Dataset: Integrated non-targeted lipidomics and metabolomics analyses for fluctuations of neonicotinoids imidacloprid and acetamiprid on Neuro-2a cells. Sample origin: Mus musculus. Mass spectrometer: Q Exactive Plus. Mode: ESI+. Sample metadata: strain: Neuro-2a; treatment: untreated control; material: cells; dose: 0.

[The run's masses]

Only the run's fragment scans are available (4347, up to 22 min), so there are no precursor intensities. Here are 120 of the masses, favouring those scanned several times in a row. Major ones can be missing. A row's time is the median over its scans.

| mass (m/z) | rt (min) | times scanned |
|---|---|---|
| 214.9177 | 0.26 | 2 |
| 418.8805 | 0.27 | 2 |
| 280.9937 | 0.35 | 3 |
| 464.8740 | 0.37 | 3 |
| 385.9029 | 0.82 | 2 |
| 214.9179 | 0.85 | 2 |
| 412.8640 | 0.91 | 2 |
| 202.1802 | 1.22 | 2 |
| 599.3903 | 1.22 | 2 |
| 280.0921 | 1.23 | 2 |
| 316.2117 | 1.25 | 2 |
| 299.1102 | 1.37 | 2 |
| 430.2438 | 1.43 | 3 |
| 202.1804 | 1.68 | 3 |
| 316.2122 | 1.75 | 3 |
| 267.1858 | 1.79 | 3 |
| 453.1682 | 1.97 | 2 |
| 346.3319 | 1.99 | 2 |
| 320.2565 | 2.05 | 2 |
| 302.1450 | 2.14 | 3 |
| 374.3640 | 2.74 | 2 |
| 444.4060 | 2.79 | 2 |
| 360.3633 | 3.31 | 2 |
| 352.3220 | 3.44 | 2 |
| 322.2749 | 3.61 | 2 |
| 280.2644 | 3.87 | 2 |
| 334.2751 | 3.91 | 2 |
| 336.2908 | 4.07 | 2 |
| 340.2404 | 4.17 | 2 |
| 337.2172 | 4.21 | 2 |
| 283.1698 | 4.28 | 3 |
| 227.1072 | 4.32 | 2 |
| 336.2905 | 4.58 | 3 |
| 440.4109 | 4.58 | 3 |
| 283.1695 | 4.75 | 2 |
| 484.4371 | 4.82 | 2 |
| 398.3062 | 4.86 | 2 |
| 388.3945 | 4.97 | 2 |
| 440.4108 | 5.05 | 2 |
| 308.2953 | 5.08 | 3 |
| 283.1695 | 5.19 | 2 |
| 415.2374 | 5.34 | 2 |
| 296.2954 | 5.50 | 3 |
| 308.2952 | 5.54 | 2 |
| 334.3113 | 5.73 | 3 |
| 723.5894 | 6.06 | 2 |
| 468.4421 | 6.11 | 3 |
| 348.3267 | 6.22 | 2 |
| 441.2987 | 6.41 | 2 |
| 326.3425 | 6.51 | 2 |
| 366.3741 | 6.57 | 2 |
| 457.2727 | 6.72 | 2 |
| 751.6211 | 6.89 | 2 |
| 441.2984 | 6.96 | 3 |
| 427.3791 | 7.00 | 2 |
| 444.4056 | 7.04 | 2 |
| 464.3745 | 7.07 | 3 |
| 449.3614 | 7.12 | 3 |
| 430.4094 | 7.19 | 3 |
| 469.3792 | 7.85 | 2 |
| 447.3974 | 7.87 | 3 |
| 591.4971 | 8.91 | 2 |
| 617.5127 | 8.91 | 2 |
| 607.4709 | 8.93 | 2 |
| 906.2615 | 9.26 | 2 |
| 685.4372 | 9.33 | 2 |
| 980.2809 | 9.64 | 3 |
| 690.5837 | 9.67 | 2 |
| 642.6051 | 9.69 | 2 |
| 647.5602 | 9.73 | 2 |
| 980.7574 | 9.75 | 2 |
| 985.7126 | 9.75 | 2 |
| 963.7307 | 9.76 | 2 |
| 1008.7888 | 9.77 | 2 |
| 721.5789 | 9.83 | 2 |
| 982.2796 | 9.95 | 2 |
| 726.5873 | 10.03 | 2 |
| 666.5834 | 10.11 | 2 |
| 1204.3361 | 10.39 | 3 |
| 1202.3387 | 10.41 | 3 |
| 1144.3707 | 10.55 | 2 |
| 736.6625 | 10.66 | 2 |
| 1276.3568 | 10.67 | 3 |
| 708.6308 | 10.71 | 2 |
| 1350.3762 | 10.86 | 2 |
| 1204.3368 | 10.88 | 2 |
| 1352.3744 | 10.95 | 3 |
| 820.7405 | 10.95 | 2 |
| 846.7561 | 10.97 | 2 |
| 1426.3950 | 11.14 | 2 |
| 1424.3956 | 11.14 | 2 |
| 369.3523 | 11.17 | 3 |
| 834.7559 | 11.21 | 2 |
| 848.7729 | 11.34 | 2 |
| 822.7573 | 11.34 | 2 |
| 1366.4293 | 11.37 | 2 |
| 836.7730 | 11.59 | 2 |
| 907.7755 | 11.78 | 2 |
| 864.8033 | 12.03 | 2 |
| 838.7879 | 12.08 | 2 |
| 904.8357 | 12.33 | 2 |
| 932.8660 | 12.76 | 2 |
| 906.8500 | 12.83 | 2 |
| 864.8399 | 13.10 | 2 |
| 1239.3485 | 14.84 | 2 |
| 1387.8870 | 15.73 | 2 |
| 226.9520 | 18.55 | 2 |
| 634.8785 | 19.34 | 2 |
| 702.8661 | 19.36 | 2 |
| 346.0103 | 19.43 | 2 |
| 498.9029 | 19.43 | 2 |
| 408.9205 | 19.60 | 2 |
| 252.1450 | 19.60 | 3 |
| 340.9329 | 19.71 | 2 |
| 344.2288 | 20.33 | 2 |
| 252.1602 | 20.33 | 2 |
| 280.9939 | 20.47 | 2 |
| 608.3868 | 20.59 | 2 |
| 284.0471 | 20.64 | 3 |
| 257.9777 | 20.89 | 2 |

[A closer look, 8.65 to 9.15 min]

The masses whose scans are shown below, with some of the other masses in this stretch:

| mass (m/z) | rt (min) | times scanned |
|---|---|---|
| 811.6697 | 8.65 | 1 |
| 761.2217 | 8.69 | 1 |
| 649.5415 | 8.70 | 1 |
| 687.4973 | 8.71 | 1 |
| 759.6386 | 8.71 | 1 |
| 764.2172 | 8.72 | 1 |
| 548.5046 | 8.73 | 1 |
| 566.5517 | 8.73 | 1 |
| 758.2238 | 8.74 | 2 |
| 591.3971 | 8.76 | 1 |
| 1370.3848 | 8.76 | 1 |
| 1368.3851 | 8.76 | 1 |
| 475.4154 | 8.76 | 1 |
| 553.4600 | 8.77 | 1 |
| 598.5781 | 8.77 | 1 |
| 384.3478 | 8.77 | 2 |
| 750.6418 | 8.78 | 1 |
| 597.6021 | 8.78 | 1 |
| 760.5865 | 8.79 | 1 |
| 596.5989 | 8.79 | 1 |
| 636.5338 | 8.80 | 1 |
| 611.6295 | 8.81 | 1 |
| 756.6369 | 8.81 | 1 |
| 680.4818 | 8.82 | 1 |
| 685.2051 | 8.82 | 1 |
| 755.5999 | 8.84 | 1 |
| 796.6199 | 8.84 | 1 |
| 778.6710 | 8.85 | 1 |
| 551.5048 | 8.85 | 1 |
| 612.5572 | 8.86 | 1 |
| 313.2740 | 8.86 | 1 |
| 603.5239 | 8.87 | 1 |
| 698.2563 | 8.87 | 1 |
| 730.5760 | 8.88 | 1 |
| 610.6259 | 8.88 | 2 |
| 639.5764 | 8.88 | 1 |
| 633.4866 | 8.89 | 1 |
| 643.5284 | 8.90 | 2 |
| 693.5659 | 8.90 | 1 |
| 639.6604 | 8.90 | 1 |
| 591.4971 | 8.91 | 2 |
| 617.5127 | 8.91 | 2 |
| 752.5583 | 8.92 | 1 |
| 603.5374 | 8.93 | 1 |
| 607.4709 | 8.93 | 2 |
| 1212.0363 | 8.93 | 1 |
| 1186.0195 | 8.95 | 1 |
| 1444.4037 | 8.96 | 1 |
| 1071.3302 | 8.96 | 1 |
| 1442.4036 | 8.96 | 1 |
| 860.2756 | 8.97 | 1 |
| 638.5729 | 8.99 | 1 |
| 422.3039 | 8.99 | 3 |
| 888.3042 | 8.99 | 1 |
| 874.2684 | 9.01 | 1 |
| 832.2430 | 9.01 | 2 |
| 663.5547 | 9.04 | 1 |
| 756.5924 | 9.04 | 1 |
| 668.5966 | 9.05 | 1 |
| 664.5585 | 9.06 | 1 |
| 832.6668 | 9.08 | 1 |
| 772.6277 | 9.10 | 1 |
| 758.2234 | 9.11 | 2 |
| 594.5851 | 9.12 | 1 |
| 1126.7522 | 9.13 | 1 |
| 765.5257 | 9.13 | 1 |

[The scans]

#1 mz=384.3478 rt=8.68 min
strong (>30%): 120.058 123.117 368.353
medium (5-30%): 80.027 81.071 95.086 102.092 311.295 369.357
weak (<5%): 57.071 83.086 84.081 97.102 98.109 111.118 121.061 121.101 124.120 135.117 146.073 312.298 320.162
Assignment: The ion is C23H46NO3+.
Assigned peaks:
- m/z 80.027 C5H4O+•
- m/z 81.071 C6H9+
- m/z 95.086 C7H11+
- m/z 102.092 C5H12NO+
- m/z 120.058 C8H8O+•
- m/z 311.295 C20H39O2+ (loss of C3H7NO)

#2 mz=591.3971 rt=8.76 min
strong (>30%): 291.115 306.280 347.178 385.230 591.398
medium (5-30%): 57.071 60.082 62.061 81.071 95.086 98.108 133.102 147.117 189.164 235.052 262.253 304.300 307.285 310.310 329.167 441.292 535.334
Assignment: Ion formula probably C38H56O3P+. Class: Benzene and substituted derivatives.
Assigned peaks:
- m/z 57.071 C4H9+
- m/z 81.071 C6H9+
- m/z 95.086 C7H11+
- m/z 133.102 C10H13+
- m/z 147.117 C11H15+
- m/z 189.164 C14H21+
- m/z 235.052 C12H12O3P+
- m/z 291.115 C16H20O3P+
- m/z 347.178 C20H28O3P+
- m/z 535.334 C34H48O3P+ (loss of C4H8)
- m/z 591.398 precursor

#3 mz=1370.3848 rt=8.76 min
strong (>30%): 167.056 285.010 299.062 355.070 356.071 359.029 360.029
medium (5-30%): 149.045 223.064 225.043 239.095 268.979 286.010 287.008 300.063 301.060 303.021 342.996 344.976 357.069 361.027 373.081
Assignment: Reads as siloxane background ion.

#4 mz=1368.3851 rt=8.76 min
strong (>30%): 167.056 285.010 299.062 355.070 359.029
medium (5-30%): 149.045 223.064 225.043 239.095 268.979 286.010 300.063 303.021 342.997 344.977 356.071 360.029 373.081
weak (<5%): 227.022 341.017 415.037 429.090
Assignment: Reads as siloxane background ion.

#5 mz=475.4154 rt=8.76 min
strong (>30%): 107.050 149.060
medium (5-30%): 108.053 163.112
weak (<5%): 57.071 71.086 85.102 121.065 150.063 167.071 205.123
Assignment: Likely octadecyl 3-(3-tert-butyl-4-hydroxyphenyl)propanoate, CCCCCCCCCCCCCCCCCCOC(=O)CCc1ccc(O)c(C(C)(C)C)c1 or a close isomer (C31H54O3, [M+H]+). Class: Fatty Acyls.
Assigned peaks:
- m/z 57.071 C4H9+
- m/z 71.086 C5H11+
- m/z 107.050 C7H7O+
- m/z 149.060 C9H9O2+
- m/z 163.112 C11H15O+

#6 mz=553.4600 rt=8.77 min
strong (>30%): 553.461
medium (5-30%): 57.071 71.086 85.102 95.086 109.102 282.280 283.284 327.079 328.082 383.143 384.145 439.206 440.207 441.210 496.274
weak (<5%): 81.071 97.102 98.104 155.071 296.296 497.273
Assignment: Ion formula probably C35H62NaO3+. Another ion of the same compound would help confirm this.

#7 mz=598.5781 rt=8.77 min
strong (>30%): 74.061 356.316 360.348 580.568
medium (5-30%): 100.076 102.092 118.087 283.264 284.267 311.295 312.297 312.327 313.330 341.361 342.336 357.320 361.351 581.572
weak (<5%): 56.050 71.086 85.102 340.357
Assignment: Tentatively CCCCCCCCCCCCCCCCOCC(O)CN(CCO)C(=O)CCCCCCCCCCCCCCC or a related isomer (C37H75NO4, [M+H]+). Class: Fatty Acyls.
Assigned peaks:
- m/z 71.086 C5H11+
- m/z 74.061 C3H8NO+
- m/z 100.076 C5H10NO+
- m/z 102.092 C5H12NO+
- m/z 118.087 C5H12NO2+
- m/z 283.264 C18H35O2+
- m/z 311.295 C20H39O2+
- m/z 312.327 C20H42NO+
- m/z 356.316 C21H42NO3+
- m/z 360.348 C21H46NO3+
- m/z 580.568 C37H74NO3+ (loss of H2O)

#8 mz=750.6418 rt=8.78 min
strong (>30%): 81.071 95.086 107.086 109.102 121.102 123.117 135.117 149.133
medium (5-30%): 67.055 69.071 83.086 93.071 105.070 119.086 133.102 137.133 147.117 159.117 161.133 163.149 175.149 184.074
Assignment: Formula candidates: C49H84NO4+ 0.76. If C49H84NO4+: assigned ions: 175.149 C13H19+, 163.149 C12H19+, 161.133 C12H17+, 159.117 C12H15+, 149.133 C11H17+, 147.117 C11H15+, 137.133 C10H17+, 135.117 C10H15+, 133.102 C10H13+, 121.102 C9H13+, 119.086 C9H11+, 109.102 C8H13+, 107.086 C8H11+, 105.070 C8H9+, 95.086 C7H11+, 93.071 C7H9+, 83.086 C6H11+, 81.071 C6H9+, 69.071 C5H9+, 67.055 C5H7+. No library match.

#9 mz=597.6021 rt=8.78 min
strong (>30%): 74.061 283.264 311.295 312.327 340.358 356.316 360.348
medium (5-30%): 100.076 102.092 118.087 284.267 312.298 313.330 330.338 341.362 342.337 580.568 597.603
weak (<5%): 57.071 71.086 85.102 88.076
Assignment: The ion is C38H78NO3+. The selected precursor is its M+1 isotope peak.

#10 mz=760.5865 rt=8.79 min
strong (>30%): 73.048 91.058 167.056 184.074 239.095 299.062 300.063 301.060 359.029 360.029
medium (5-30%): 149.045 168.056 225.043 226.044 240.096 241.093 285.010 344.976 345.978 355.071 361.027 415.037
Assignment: Reads as siloxane background ion.

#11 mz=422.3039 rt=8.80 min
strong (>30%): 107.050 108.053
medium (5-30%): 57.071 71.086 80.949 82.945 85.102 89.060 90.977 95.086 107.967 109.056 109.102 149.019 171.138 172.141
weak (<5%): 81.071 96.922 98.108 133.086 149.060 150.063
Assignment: Low-mass fragments fit 109.102 C8H13+, 107.050 C7H7O+, 95.086 C7H11+, 89.060 C4H9O2+, 85.102 C6H13+, 71.086 C5H11+, 57.071 C4H9+. No formula scored well. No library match.

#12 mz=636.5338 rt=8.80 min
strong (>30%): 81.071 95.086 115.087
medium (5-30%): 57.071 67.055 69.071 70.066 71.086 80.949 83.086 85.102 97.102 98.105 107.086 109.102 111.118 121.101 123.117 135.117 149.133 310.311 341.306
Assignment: Comes out with scan 7, and the two masses fit one molecule, C37H75NO4, as [M+H]+ there and [M+K]+ here. So this ion is probably C37H75KNO4+.
Assigned peaks:
- m/z 57.071 C4H9+
- m/z 67.055 C5H7+
- m/z 69.071 C5H9+
- m/z 70.066 C4H8N+
- m/z 71.086 C5H11+
- m/z 81.071 C6H9+
- m/z 83.086 C6H11+
- m/z 85.102 C6H13+
- m/z 95.086 C7H11+
- m/z 97.102 C7H13+
- m/z 107.086 C8H11+
- m/z 109.102 C8H13+
- m/z 111.118 C8H15+
- m/z 121.101 C9H13+
- m/z 135.117 C10H15+
- m/z 149.133 C11H17+
- m/z 310.311 C20H40NO+
- m/z 341.306 C21H41O3+

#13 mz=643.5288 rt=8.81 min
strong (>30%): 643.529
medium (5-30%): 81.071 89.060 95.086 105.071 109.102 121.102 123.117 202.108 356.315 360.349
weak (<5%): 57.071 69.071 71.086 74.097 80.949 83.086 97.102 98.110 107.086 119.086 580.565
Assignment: Low-mass fragments fit 121.102 C9H13+, 119.086 C9H11+, 109.102 C8H13+, 107.086 C8H11+, 105.071 C8H9+, 97.102 C7H13+, 95.086 C7H11+, 89.060 C4H9O2+, 83.086 C6H11+, 81.071 C6H9+, 74.097 C4H12N+, 71.086 C5H11+, 69.071 C5H9+, 57.071 C4H9+. Possible markers: 89.060 (polyethylene glycol unit). No formula scored well. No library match.

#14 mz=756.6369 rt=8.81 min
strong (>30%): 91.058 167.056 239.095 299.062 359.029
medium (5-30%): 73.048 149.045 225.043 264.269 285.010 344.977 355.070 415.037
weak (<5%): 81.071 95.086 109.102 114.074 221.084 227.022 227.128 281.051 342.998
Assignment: Reads as siloxane background ion.

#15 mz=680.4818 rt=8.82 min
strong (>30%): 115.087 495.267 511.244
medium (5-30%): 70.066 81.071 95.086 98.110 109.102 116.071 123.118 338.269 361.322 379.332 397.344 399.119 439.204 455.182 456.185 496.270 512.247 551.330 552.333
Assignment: Ion formula probably C42H67NO4P+. Another ion of the same compound would help confirm this.

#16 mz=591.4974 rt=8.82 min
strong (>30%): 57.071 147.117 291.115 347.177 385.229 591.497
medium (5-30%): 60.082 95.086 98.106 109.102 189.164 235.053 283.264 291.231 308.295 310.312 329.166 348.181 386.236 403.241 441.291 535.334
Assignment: The ion is C35H68NaO5+. A better scan would help confirm this.

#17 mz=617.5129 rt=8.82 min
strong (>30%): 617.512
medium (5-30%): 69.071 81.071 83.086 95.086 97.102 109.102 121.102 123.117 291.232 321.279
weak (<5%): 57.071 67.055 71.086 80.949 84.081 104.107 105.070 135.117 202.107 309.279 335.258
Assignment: Ion C37H70NaO5+, likely [M+Na]+ of C37H70O5; structure open. Class: Glycerolipids.
Assigned peaks:
- m/z 57.071 C4H9+
- m/z 67.055 C5H7+
- m/z 69.071 C5H9+
- m/z 71.086 C5H11+
- m/z 81.071 C6H9+
- m/z 83.086 C6H11+
- m/z 95.086 C7H11+
- m/z 97.102 C7H13+
- m/z 105.070 C8H9+
- m/z 109.102 C8H13+
- m/z 121.102 C9H13+
- m/z 135.117 C10H15+
- m/z 335.258 C19H36NaO3+
- m/z 617.512 precursor

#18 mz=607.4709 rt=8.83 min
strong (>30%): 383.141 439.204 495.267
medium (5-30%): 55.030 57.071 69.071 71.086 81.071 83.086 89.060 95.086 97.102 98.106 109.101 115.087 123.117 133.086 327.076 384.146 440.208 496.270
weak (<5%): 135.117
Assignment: Low-mass fragments fit 115.087 C5H11N2O+, 109.101 C8H13+, 97.102 C7H13+, 95.086 C7H11+, 89.060 C4H9O2+, 83.086 C6H11+, 81.071 C6H9+, 71.086 C5H11+, 69.071 C5H9+, 57.071 C4H9+. No formula scored well. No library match.

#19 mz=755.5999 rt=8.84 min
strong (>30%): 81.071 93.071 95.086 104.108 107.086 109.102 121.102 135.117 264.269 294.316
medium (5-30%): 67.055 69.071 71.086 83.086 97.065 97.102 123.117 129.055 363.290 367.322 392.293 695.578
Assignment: Low-mass fragments fit 135.117 C10H15+, 121.102 C9H13+, 109.102 C8H13+, 107.086 C8H11+, 104.108 C5H14NO+, 97.102 C7H13+, 97.065 C6H9O+, 95.086 C7H11+, 93.071 C7H9+, 83.086 C6H11+, 81.071 C6H9+, 71.086 C5H11+, 69.071 C5H9+, 67.055 C5H7+. Possible markers: 104.108 (choline). No formula scored well. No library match.

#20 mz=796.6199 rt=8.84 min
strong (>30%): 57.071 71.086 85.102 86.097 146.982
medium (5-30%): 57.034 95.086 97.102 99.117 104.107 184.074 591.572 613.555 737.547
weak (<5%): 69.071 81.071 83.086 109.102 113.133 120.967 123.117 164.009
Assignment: Low-mass fragments fit 104.107 C5H14NO+, 99.117 C7H15+, 97.102 C7H13+, 95.086 C7H11+, 86.097 C5H12N+, 85.102 C6H13+, 71.086 C5H11+, 57.071 C4H9+, 57.034 C3H5O+. No formula scored well. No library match.

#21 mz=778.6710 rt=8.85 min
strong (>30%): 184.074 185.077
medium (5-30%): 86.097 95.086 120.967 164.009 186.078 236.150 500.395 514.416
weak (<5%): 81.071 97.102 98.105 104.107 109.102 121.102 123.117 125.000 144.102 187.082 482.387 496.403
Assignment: Low-mass fragments fit 95.086 C7H11+, 86.097 C5H12N+. No formula scored well. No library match.

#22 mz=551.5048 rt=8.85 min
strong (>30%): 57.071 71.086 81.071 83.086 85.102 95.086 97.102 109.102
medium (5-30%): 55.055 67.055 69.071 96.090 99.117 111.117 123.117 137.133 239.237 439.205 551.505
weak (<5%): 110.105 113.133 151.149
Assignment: Ion formula probably C35H67O4+.
Assigned peaks:
- m/z 55.055 C4H7+
- m/z 57.071 C4H9+
- m/z 67.055 C5H7+
- m/z 69.071 C5H9+
- m/z 71.086 C5H11+
- m/z 81.071 C6H9+
- m/z 83.086 C6H11+
- m/z 85.102 C6H13+
- m/z 95.086 C7H11+
- m/z 97.102 C7H13+
- m/z 99.117 C7H15+
- m/z 109.102 C8H13+
- m/z 111.117 C8H15+
- m/z 137.133 C10H17+
- m/z 151.149 C11H19+
- m/z 239.237 C16H31O+
- m/z 551.505 precursor

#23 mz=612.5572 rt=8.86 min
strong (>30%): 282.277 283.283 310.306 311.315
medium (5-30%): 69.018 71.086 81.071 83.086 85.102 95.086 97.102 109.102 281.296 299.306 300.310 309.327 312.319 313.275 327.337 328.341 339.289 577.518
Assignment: Comes out with scan 17, and the two masses fit one molecule, C37H70O5, as [M+Na]+ there and [M+NH4]+ here. diacylglycerol; DG 16:0_18:1; C37H70O5; [M+NH4]+.
Assigned peaks:
- m/z 71.086 C5H11+
- m/z 81.071 C6H9+
- m/z 83.086 C6H11+
- m/z 85.102 C6H13+
- m/z 95.086 C7H11+
- m/z 97.102 C7H13+
- m/z 109.102 C8H13+
- m/z 313.275 C19H37O3+

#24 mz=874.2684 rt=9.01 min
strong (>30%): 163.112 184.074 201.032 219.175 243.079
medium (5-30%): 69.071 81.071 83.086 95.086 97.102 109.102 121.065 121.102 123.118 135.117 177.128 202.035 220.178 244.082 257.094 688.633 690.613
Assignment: Low-mass fragments fit 135.117 C10H15+, 121.102 C9H13+, 109.102 C8H13+, 97.102 C7H13+, 95.086 C7H11+, 83.086 C6H11+, 81.071 C6H9+, 69.071 C5H9+. No formula scored well. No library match.

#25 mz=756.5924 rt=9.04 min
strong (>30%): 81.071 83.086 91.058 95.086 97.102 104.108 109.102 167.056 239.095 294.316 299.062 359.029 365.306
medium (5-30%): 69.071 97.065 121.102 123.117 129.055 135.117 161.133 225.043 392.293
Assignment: Ion formula probably C43H83NO7P+.
Assigned peaks:
- m/z 69.071 C5H9+
- m/z 81.071 C6H9+
- m/z 83.086 C6H11+
- m/z 95.086 C7H11+
- m/z 97.065 C6H9O+
- m/z 97.102 C7H13+
- m/z 104.108 C5H14NO+
- m/z 109.102 C8H13+
- m/z 121.102 C9H13+
- m/z 129.055 C6H9O3+
- m/z 135.117 C10H15+
- m/z 161.133 C12H17+
- m/z 239.095 C15H13NO2+•
- m/z 294.316 C20H40N+
- m/z 365.306 C23H41O3+
- m/z 392.293 C20H43NO4P+

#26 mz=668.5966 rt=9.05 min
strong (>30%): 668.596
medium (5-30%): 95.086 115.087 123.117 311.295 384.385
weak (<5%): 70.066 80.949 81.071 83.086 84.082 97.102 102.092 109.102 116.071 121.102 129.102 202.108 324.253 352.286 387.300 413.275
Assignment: Low-mass fragments fit 121.102 C9H13+, 116.071 C5H10NO2+, 115.087 C5H11N2O+, 109.102 C8H13+, 102.092 C5H12NO+, 97.102 C7H13+, 95.086 C7H11+, 84.082 C5H10N+, 83.086 C6H11+, 81.071 C6H9+, 70.066 C4H8N+. Possible markers: 84.082 (lysine or pipecolate immonium), 70.066 (proline immonium). No formula scored well. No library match.

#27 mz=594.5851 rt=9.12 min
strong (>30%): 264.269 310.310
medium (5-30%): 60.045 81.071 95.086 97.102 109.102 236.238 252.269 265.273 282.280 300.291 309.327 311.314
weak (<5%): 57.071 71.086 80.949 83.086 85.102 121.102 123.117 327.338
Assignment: The fragments point to ceramide: Cer 18:1;O2/20:0, C38H75NO3, [M+H]+.
Assigned peaks:
- m/z 60.045 C2H6NO+
- m/z 71.086 C5H11+
- m/z 81.071 C6H9+
- m/z 83.086 C6H11+
- m/z 95.086 C7H11+
- m/z 97.102 C7H13+
- m/z 109.102 C8H13+
- m/z 236.238 C16H30N+
- m/z 252.269 C17H34N+
- m/z 264.269 C18H34N+
- m/z 282.280 C18H36NO+
- m/z 300.291 C18H38NO2+

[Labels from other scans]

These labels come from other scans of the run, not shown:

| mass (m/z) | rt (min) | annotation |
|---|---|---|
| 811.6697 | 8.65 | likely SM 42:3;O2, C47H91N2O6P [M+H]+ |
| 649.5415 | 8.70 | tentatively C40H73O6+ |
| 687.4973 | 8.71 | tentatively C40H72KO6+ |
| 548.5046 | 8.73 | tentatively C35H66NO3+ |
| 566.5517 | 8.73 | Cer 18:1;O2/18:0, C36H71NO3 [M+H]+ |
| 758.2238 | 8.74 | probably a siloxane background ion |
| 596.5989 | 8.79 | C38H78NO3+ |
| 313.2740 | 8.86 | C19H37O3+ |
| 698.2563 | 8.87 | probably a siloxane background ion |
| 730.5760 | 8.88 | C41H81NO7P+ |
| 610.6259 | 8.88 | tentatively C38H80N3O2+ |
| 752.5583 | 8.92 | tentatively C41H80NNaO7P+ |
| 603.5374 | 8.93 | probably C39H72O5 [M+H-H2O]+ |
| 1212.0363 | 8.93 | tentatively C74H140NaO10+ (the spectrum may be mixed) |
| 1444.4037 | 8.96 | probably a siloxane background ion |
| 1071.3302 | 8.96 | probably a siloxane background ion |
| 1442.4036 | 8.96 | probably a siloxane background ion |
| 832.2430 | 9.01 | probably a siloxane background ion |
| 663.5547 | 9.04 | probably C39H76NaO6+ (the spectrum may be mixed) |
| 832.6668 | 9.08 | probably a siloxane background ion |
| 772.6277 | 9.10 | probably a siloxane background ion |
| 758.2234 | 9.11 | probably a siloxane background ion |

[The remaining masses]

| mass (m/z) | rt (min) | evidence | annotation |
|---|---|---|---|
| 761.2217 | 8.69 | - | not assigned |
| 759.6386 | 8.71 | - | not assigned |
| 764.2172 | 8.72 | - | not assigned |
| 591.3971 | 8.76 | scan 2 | tentatively C38H56O3P+ |
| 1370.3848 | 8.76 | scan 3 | probably a siloxane background ion |
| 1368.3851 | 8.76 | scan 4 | probably a siloxane background ion |
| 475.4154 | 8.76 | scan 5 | likely octadecyl 3-(3-tert-butyl-4-hydroxyphenyl)propanoate or an isomer, C31H54O3 [M+H]+, usually a lab contaminant |
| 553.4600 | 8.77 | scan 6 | tentatively C35H62NaO3+ |
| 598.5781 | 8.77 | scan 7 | tentatively CCCCCCCCCCCCCCCCOCC(O)CN(CCO)C(=O)CCCCCCCCCCCCCCC or an isomer, C37H75NO4 [M+H]+ |
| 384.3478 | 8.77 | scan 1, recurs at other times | C23H46NO3+ (perhaps background, or a peak's tail) |
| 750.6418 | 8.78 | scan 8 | not assigned |
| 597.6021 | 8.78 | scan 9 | perhaps an isotope peak of C38H78NO3+ |
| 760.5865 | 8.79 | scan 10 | probably a siloxane background ion |
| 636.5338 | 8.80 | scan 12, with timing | probably [M+K]+ of the molecule that gives 598.5781 (C37H75NO4) |
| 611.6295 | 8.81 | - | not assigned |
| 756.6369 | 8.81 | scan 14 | probably a siloxane background ion |
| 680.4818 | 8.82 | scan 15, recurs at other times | tentatively C42H67NO4P+ (perhaps background, or a peak's tail) |
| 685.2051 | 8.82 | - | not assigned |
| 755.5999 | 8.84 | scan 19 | not assigned |
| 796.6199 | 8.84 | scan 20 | not assigned |
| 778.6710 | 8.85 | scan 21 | not assigned |
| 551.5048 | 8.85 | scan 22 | tentatively C35H67O4+ |
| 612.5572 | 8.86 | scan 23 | DG 16:0_18:1, C37H70O5 [M+NH4]+ |
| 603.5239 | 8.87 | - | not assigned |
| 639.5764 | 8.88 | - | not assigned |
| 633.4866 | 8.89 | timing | probably [M+K]+ of the molecule that gives 612.5572 (DG 16:0_18:1) |
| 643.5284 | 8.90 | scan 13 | not assigned |
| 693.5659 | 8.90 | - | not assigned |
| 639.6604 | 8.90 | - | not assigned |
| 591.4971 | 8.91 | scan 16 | probably C35H68NaO5+ |
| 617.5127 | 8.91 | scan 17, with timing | probably [M+Na]+ of the molecule that gives 612.5572 (DG 16:0_18:1) |
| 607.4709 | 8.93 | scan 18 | not assigned |
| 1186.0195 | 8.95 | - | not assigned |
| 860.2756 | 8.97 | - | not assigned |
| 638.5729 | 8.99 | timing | probably [M+NH4]+ of the molecule that gives 603.5374 (C39H72O5) |
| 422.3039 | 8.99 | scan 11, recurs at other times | not assigned (perhaps background, or a peak's tail) |
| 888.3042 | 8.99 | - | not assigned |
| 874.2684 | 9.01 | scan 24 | not assigned |
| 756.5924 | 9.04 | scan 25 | tentatively C43H83NO7P+ |
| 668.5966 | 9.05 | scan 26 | not assigned |
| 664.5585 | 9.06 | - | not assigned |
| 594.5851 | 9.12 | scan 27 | Cer 18:1;O2/20:0, C38H75NO3 [M+H]+ |
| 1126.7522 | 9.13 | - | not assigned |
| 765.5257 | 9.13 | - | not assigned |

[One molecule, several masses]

- At 8.77 min, 2 masses probably come from one molecule, tentatively CCCCCCCCCCCCCCCCOCC(O)CN(CCO)C(=O)CCCCCCCCCCCCCCC or an isomer (C37H75NO4): 598.5781 [M+H]+ and 636.5338 [M+K]+.
- At 8.86 min, 3 masses probably come from one molecule, DG 16:0_18:1 (C37H70O5): 612.5572 [M+NH4]+, 617.5127 [M+Na]+ and 633.4866 [M+K]+.
- At 8.93 min, 2 masses probably come from one molecule, C39H72O5: 603.5374 [M+H-H2O]+ and 638.5729 [M+NH4]+.